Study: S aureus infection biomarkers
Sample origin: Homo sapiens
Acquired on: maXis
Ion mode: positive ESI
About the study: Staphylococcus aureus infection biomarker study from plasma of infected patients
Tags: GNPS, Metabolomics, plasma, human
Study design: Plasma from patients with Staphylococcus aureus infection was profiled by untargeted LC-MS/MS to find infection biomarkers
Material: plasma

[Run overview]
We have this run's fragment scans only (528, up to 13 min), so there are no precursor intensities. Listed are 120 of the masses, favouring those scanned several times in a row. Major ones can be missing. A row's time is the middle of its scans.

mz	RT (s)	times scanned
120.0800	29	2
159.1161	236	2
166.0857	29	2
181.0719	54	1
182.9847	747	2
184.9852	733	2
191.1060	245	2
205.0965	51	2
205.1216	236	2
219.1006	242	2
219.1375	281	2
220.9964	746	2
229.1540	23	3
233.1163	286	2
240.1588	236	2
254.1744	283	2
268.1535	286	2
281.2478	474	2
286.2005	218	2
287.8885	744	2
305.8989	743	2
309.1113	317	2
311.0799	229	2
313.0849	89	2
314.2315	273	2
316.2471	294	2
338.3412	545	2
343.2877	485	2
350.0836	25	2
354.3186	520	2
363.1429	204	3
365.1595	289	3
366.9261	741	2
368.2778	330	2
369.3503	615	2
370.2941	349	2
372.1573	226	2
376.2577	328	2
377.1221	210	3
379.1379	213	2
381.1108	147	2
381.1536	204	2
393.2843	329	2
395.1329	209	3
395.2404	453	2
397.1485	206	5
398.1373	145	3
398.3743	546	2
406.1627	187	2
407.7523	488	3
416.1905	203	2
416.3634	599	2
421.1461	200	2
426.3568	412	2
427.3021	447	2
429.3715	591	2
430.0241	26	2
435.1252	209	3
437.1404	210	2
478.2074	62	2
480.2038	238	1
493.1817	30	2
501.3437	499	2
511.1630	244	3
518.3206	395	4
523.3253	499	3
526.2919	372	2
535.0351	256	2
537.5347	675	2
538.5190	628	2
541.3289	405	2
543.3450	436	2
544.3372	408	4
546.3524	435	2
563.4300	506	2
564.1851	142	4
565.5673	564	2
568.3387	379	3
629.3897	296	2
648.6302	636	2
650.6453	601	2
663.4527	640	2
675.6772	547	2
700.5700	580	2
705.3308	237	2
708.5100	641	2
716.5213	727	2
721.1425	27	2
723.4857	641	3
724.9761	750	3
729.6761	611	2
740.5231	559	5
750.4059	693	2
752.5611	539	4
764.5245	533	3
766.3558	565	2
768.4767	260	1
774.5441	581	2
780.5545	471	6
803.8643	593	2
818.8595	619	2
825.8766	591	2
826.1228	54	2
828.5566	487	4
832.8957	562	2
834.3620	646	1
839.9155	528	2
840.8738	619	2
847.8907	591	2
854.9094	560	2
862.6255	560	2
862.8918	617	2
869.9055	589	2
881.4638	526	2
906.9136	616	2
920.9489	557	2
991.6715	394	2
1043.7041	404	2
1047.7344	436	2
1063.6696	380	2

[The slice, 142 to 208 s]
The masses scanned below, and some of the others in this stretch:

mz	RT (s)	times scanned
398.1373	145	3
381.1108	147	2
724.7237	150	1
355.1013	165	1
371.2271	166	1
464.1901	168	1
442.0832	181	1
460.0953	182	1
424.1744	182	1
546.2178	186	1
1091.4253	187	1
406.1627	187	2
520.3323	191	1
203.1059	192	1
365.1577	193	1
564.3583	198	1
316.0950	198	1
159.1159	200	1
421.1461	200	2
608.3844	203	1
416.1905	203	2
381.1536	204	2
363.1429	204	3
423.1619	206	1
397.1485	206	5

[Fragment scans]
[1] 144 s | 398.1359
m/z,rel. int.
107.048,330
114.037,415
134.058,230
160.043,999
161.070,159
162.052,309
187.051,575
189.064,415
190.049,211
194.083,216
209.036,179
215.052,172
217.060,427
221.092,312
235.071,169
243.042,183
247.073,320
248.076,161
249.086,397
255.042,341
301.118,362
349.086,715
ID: Tentative composition C17H24N3O6S+.
Assigned peaks: 349.086: C16H17N2O5S+; 301.118: C16H17N2O4+; 255.042: C10H11N2O4S+; 249.086: C12H13N2O4+; 247.073: C9H15N2O4S+; 243.042: C9H11N2O4S+; 235.071: C11H11N2O4+; 221.092: C11H13N2O3+; 217.060: C11H9N2O3+; 215.052: C13H11OS+; 209.036: C9H9N2O2S+; 194.083: C7H16NO3S+; 190.049: C10H8NO3+; 189.064: C10H9N2O2+; 161.070: C9H9N2O+; 114.037: C5H8NS+; 107.048: C7H7O+

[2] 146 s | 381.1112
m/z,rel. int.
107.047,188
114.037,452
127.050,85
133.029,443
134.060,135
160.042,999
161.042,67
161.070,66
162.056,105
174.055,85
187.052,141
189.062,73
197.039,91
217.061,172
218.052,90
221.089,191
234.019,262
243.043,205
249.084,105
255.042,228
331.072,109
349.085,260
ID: C17H21N2O6S+; most likely C17H20N2O6S as [M+H]+. No structure assigned.
Chance of each structure for C17H20N2O6S [M+H]+: COC1(NC(=O)COc2ccccc2)C(=O)N2C(C(=O)O)C(C)(C)SC21, p=0.13; none of these, p=0.87
Assigned peaks: 349.085: C16H17N2O5S+ loss of CH4O; 331.072: C16H15N2O4S+; 255.042: C10H11N2O4S+; 243.043: C9H11N2O4S+; 234.019: C8H10O6S+•; 187.052: C7H11N2O2S+; 161.070: C9H9N2O+; 160.042: C6H10NO2S+; 134.060: C8H8NO+; 133.029: C8H5O2+; 127.050: C5H7N2O2+; 114.037: C5H8NS+

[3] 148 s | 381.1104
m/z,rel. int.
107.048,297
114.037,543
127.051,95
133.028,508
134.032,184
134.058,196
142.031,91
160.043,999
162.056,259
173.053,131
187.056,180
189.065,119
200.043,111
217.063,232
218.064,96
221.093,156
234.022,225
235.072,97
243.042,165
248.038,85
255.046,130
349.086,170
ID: C17H21N2O6S+; most likely C17H20N2O6S as [M+H]+. No structure assigned.
Chance of each structure for C17H20N2O6S [M+H]+: methicillin, COc1cccc(OC)c1C(=O)NC1C(=O)N2C1SC(C)(C)C2C(=O)O, p=0.06; COC(C(=O)NC1C(=O)N2C1SC(C)(C)C2C(=O)O)c1ccc(O)cc1 (in silico), p=0.04; CC1(C)SC2C(NC(=O)C(C(=O)O)c3ccccc3)C(O)N2C1C(=O)O, p=0.04; none of these, p=0.86
Assigned peaks: 255.046: C15H11O2S+; 248.038: C12H10NO3S+; 243.042: C9H11N2O4S+; 234.022: C11H8NO3S+; 200.043: C7H8N2O5+•; 189.065: C10H9N2O2+; 187.056: C12H11S+; 160.043: C6H10NO2S+; 142.031: C6H8NOS+; 133.028: C8H5O2+; 114.037: C5H8NS+; 107.048: C7H7O+

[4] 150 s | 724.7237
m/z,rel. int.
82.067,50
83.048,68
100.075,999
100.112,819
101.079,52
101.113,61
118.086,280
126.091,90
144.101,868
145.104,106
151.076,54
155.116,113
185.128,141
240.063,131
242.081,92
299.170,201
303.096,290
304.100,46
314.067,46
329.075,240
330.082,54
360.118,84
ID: By mass alone: 118.086 C5H12NO2+, 100.112 C6H14N+.

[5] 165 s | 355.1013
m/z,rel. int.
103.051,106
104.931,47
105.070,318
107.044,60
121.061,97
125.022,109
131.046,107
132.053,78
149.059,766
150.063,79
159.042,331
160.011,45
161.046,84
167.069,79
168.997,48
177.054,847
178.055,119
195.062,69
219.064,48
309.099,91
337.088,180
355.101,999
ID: The ion is C16H19O9+.
Assigned peaks: 355.101: C16H19O9+ (precursor); 219.064: C12H11O4+; 177.054: C10H9O3+; 167.069: C9H11O3+; 149.059: C9H9O2+; 105.070: C8H9+

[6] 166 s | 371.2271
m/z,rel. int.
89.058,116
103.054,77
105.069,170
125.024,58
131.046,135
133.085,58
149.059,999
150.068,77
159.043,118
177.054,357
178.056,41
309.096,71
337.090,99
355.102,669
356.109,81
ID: Tentative composition C16H35O9+. Another ion of the same compound would help confirm this.
Assigned peaks: 177.054: C10H9O3+; 159.043: C10H7O2+; 149.059: C9H9O2+; 133.085: C6H13O3+; 105.069: C8H9+; 103.054: C8H7+

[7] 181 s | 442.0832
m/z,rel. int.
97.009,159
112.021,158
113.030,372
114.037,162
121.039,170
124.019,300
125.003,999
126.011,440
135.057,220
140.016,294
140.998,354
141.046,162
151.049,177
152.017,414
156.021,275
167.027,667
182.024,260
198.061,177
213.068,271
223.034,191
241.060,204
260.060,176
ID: C16H20N5O6S2+; most likely C16H19N5O6S2 as [M+H]+. No structure assigned.
Assigned peaks: 213.068: C9H13N2O2S+; 167.027: C7H7N2OS+; 152.017: C7H6NOS+; 151.049: C7H7N2O2+; 140.998: C4H3N3OS+•; 140.016: C6H6NOS+; 126.011: C4H4N3S+; 125.003: C4H3N3S+•; 121.039: C6H5N2O+; 112.021: C5H6NS+

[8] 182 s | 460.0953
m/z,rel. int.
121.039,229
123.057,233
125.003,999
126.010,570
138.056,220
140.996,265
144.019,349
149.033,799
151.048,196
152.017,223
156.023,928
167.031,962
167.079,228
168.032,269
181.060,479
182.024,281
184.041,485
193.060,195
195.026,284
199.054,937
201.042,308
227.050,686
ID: Tentative composition C16H22N5O7S2+. Another ion of the same compound would help confirm this.
Assigned peaks: 201.042: C5H13O6S+; 193.060: C9H9N2O3+; 184.041: C6H8N4OS+•; 181.060: C8H9N2O3+; 167.031: C4H11N2OS2+; 156.023: C5H6N3OS+; 152.017: C7H6NOS+; 125.003: C4H3N3S+•; 121.039: C6H5N2O+

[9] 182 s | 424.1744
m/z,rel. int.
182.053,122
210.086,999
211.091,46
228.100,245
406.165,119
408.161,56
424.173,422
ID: Tentative composition C24H26NO6+. Another ion of the same compound would help confirm this. Some main peaks are unassigned, so the spectrum may be mixed.

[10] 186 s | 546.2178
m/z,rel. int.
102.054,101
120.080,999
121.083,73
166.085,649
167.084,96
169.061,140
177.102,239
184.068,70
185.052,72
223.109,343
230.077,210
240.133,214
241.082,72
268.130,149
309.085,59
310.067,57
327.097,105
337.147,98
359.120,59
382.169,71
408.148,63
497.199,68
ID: By mass alone: 120.080 C8H10N+, 102.054 C4H8NO2+. Possible markers: 120.080 (phenylalanine immonium).

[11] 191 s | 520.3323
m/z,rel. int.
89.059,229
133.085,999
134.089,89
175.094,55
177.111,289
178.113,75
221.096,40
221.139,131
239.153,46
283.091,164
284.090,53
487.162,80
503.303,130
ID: [M+NH4]+ of C22H46O12. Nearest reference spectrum undecaethylene glycol, C(O)COCCOCCOCCOCCOCCOCCOCCOCCOCCOCCO; the fit is partial, so an isomer is as likely.
Assigned peaks: 503.303: C22H47O12+ loss of NH3; 221.139: C13H19NO2+•; 177.111: C8H17O4+; 133.085: C6H13O3+; 89.059: C4H9O2+

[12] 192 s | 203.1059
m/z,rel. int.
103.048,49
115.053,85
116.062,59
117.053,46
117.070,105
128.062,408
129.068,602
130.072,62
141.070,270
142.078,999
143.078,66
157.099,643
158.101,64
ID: Tentative composition C13H15O2+. The call may need more than this one scan.
Assigned peaks: 142.078: C11H10+•; 141.070: C11H9+ loss of C2H6O2; 128.062: C10H8+•; 117.070: C9H9+ loss of C4H6O2; 115.053: C9H7+ loss of C4H8O2

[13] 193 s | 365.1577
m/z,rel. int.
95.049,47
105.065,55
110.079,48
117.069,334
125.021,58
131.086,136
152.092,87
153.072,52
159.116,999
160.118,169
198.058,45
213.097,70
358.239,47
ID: By mass alone: 159.116 C12H15+, 131.086 C10H11+, 117.069 C9H9+, 105.065 C3H9N2O2+.

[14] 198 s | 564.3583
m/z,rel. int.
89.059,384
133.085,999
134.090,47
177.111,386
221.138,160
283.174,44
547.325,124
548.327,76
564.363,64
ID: Level 3: C24H50O13 | [M+NH4]+ | dodecaethylene glycol or isomer | OCCOCCOCCOCCOCCOCCOCCOCCOCCOCCOCCOCCO. Compound class: Organooxygen compounds.
Assigned peaks: 564.363: C24H54NO13+ (precursor); 221.138: C10H21O5+; 177.111: C8H17O4+; 133.085: C6H13O3+; 89.059: C4H9O2+

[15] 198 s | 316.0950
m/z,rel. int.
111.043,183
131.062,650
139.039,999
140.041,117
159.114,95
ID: By mass alone: 139.039 C7H7O3+. Candidate ion formulas, none certain: C12H18N3O5S+, score 0.39.

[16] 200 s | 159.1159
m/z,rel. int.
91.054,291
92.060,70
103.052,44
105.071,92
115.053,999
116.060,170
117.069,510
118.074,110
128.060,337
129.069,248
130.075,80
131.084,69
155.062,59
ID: Losses from the precursor: C3H6 to 117.069, C5H8 to 91.054. By mass alone: 129.069 C10H9+, 117.069 C9H9+, 115.053 C9H7+, 91.054 C7H7+. Possible markers: 91.054 (benzyl or tropylium).

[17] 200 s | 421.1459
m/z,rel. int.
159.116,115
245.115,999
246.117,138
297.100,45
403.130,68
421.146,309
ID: C19H26NaO9+; most likely C19H26O9 as [M+Na]+. No structure assigned.
Assigned peaks: 421.146: C19H26NaO9+ (precursor); 245.115: C13H18NaO3+; 159.116: C12H15+

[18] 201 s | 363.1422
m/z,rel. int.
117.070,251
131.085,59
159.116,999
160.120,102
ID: The ion is C19H23O7+.
Assigned peaks: 159.116: C12H15+; 131.085: C10H11+; 117.070: C9H9+

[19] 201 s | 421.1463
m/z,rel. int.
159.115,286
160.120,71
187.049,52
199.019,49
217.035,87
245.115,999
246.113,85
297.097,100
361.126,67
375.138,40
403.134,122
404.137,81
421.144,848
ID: C19H26NaO9+; most likely C19H26O9 as [M+Na]+. No structure assigned.
Assigned peaks: 421.144: C19H26NaO9+ (precursor); 403.134: C19H24NaO8+ loss of H2O; 375.138: C18H24NaO7+ loss of CH2O2; 361.126: C17H22NaO7+ loss of C2H4O2; 297.097: C14H17O7+; 217.035: C8H9O7+; 159.115: C12H15+

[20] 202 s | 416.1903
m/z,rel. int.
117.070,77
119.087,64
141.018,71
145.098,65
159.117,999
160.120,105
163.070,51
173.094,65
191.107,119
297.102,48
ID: Comes out with scan 17, and together they fit one molecule, C19H26O9, as [M+Na]+ there and [M+NH4]+ here. The ion is then C19H30NO9+.
Assigned peaks: 191.107: C12H15O2+; 159.117: C12H15+; 141.018: C6H5O4+; 117.070: C9H9+

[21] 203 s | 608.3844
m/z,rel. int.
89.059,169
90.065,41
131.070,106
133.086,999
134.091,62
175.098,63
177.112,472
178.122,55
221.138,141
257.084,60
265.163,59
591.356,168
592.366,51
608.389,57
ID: C26H54O14, [M+NH4]+: HO-PEG13-OH or an isomer (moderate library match). OCCOCCOCCOCCOCCOCCOCCOCCOCCOCCOCCOCCOCCO.
Assigned peaks: 608.389: C26H58NO14+ (precursor); 265.163: C12H25O6+; 221.138: C10H21O5+; 178.122: C11H16NO+; 177.112: C8H17O4+; 133.086: C6H13O3+; 89.059: C4H9O2+

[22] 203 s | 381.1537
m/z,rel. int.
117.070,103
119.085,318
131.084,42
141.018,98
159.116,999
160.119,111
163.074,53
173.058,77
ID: The ion is C19H25O8+.
Assigned peaks: 173.058: C11H9O2+; 163.074: C10H11O2+; 159.116: C12H15+; 141.018: C6H5O4+; 119.085: C9H11+; 117.070: C9H9+

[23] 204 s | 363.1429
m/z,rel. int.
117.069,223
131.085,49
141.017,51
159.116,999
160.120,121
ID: The ion is C19H23O7+.
Assigned peaks: 159.116: C12H15+; 141.017: C6H5O4+; 131.085: C10H11+; 117.069: C9H9+

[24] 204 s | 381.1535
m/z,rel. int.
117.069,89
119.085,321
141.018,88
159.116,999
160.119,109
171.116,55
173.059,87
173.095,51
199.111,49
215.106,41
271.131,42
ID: C19H25O8+; most likely C19H24O8 as [M+H]+. No structure assigned.
Assigned peaks: 271.131: C17H19O3+; 215.106: C14H15O2+; 199.111: C14H15O+; 173.095: C12H13O+; 173.059: C11H9O2+; 171.116: C13H15+; 159.116: C12H15+; 141.018: C6H5O4+; 119.085: C9H11+; 117.069: C9H9+

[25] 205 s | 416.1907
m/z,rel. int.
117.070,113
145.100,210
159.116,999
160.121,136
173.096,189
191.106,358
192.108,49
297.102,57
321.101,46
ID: Elutes with scan 17, and together they fit one molecule, C19H26O9, as [M+Na]+ there and [M+NH4]+ here. That would make the ion C19H30NO9+.
Assigned peaks: 191.106: C12H15O2+; 173.096: C12H13O+; 159.116: C12H15+; 145.100: C11H13+; 117.070: C9H9+

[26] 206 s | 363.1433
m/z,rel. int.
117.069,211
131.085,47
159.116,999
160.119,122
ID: The ion is C19H23O7+.
Assigned peaks: 159.116: C12H15+; 131.085: C10H11+; 117.069: C9H9+

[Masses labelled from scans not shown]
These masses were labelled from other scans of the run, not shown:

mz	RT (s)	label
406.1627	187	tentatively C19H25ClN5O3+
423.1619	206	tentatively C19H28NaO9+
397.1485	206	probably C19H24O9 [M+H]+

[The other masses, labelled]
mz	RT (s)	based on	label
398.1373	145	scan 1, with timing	probably [M+NH4]+ of the molecule that gives 381.1108 (C17H20N2O6S)
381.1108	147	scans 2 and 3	probably C17H20N2O6S [M+H]+
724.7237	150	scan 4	not assigned
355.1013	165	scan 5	C16H19O9+
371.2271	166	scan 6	tentatively C16H35O9+
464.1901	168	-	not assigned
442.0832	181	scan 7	probably C16H19N5O6S2 [M+H]+
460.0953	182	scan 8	tentatively C16H22N5O7S2+
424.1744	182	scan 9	tentatively C24H26NO6+ (the spectrum may be mixed)
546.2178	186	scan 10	not assigned
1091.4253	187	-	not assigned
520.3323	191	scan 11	tentatively undecaethylene glycol or an isomer, C22H46O12 [M+NH4]+, usually a lab contaminant
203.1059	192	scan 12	tentatively C13H15O2+
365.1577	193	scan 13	not assigned
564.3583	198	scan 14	tentatively dodecaethylene glycol or an isomer, C24H50O13 [M+NH4]+, usually a lab contaminant
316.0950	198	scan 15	not assigned
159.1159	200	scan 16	not assigned
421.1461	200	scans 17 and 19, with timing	probably [M+Na]+ of the molecule that gives 416.1905 (C19H26O9)
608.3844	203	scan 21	tentatively HO-PEG13-OH or an isomer, C26H54O14 [M+NH4]+, usually a lab contaminant
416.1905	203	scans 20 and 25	probably C19H26O9 [M+NH4]+
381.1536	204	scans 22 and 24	probably C19H24O8 [M+H]+
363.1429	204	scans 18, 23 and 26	C19H23O7+

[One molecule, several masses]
- At 147 s, 2 masses probably come from one molecule, C17H20N2O6S: 381.1108 [M+H]+ and 398.1373 [M+NH4]+.
- At 203 s, 2 masses probably come from one molecule, C19H26O9: 416.1905 [M+NH4]+ and 421.1461 [M+Na]+.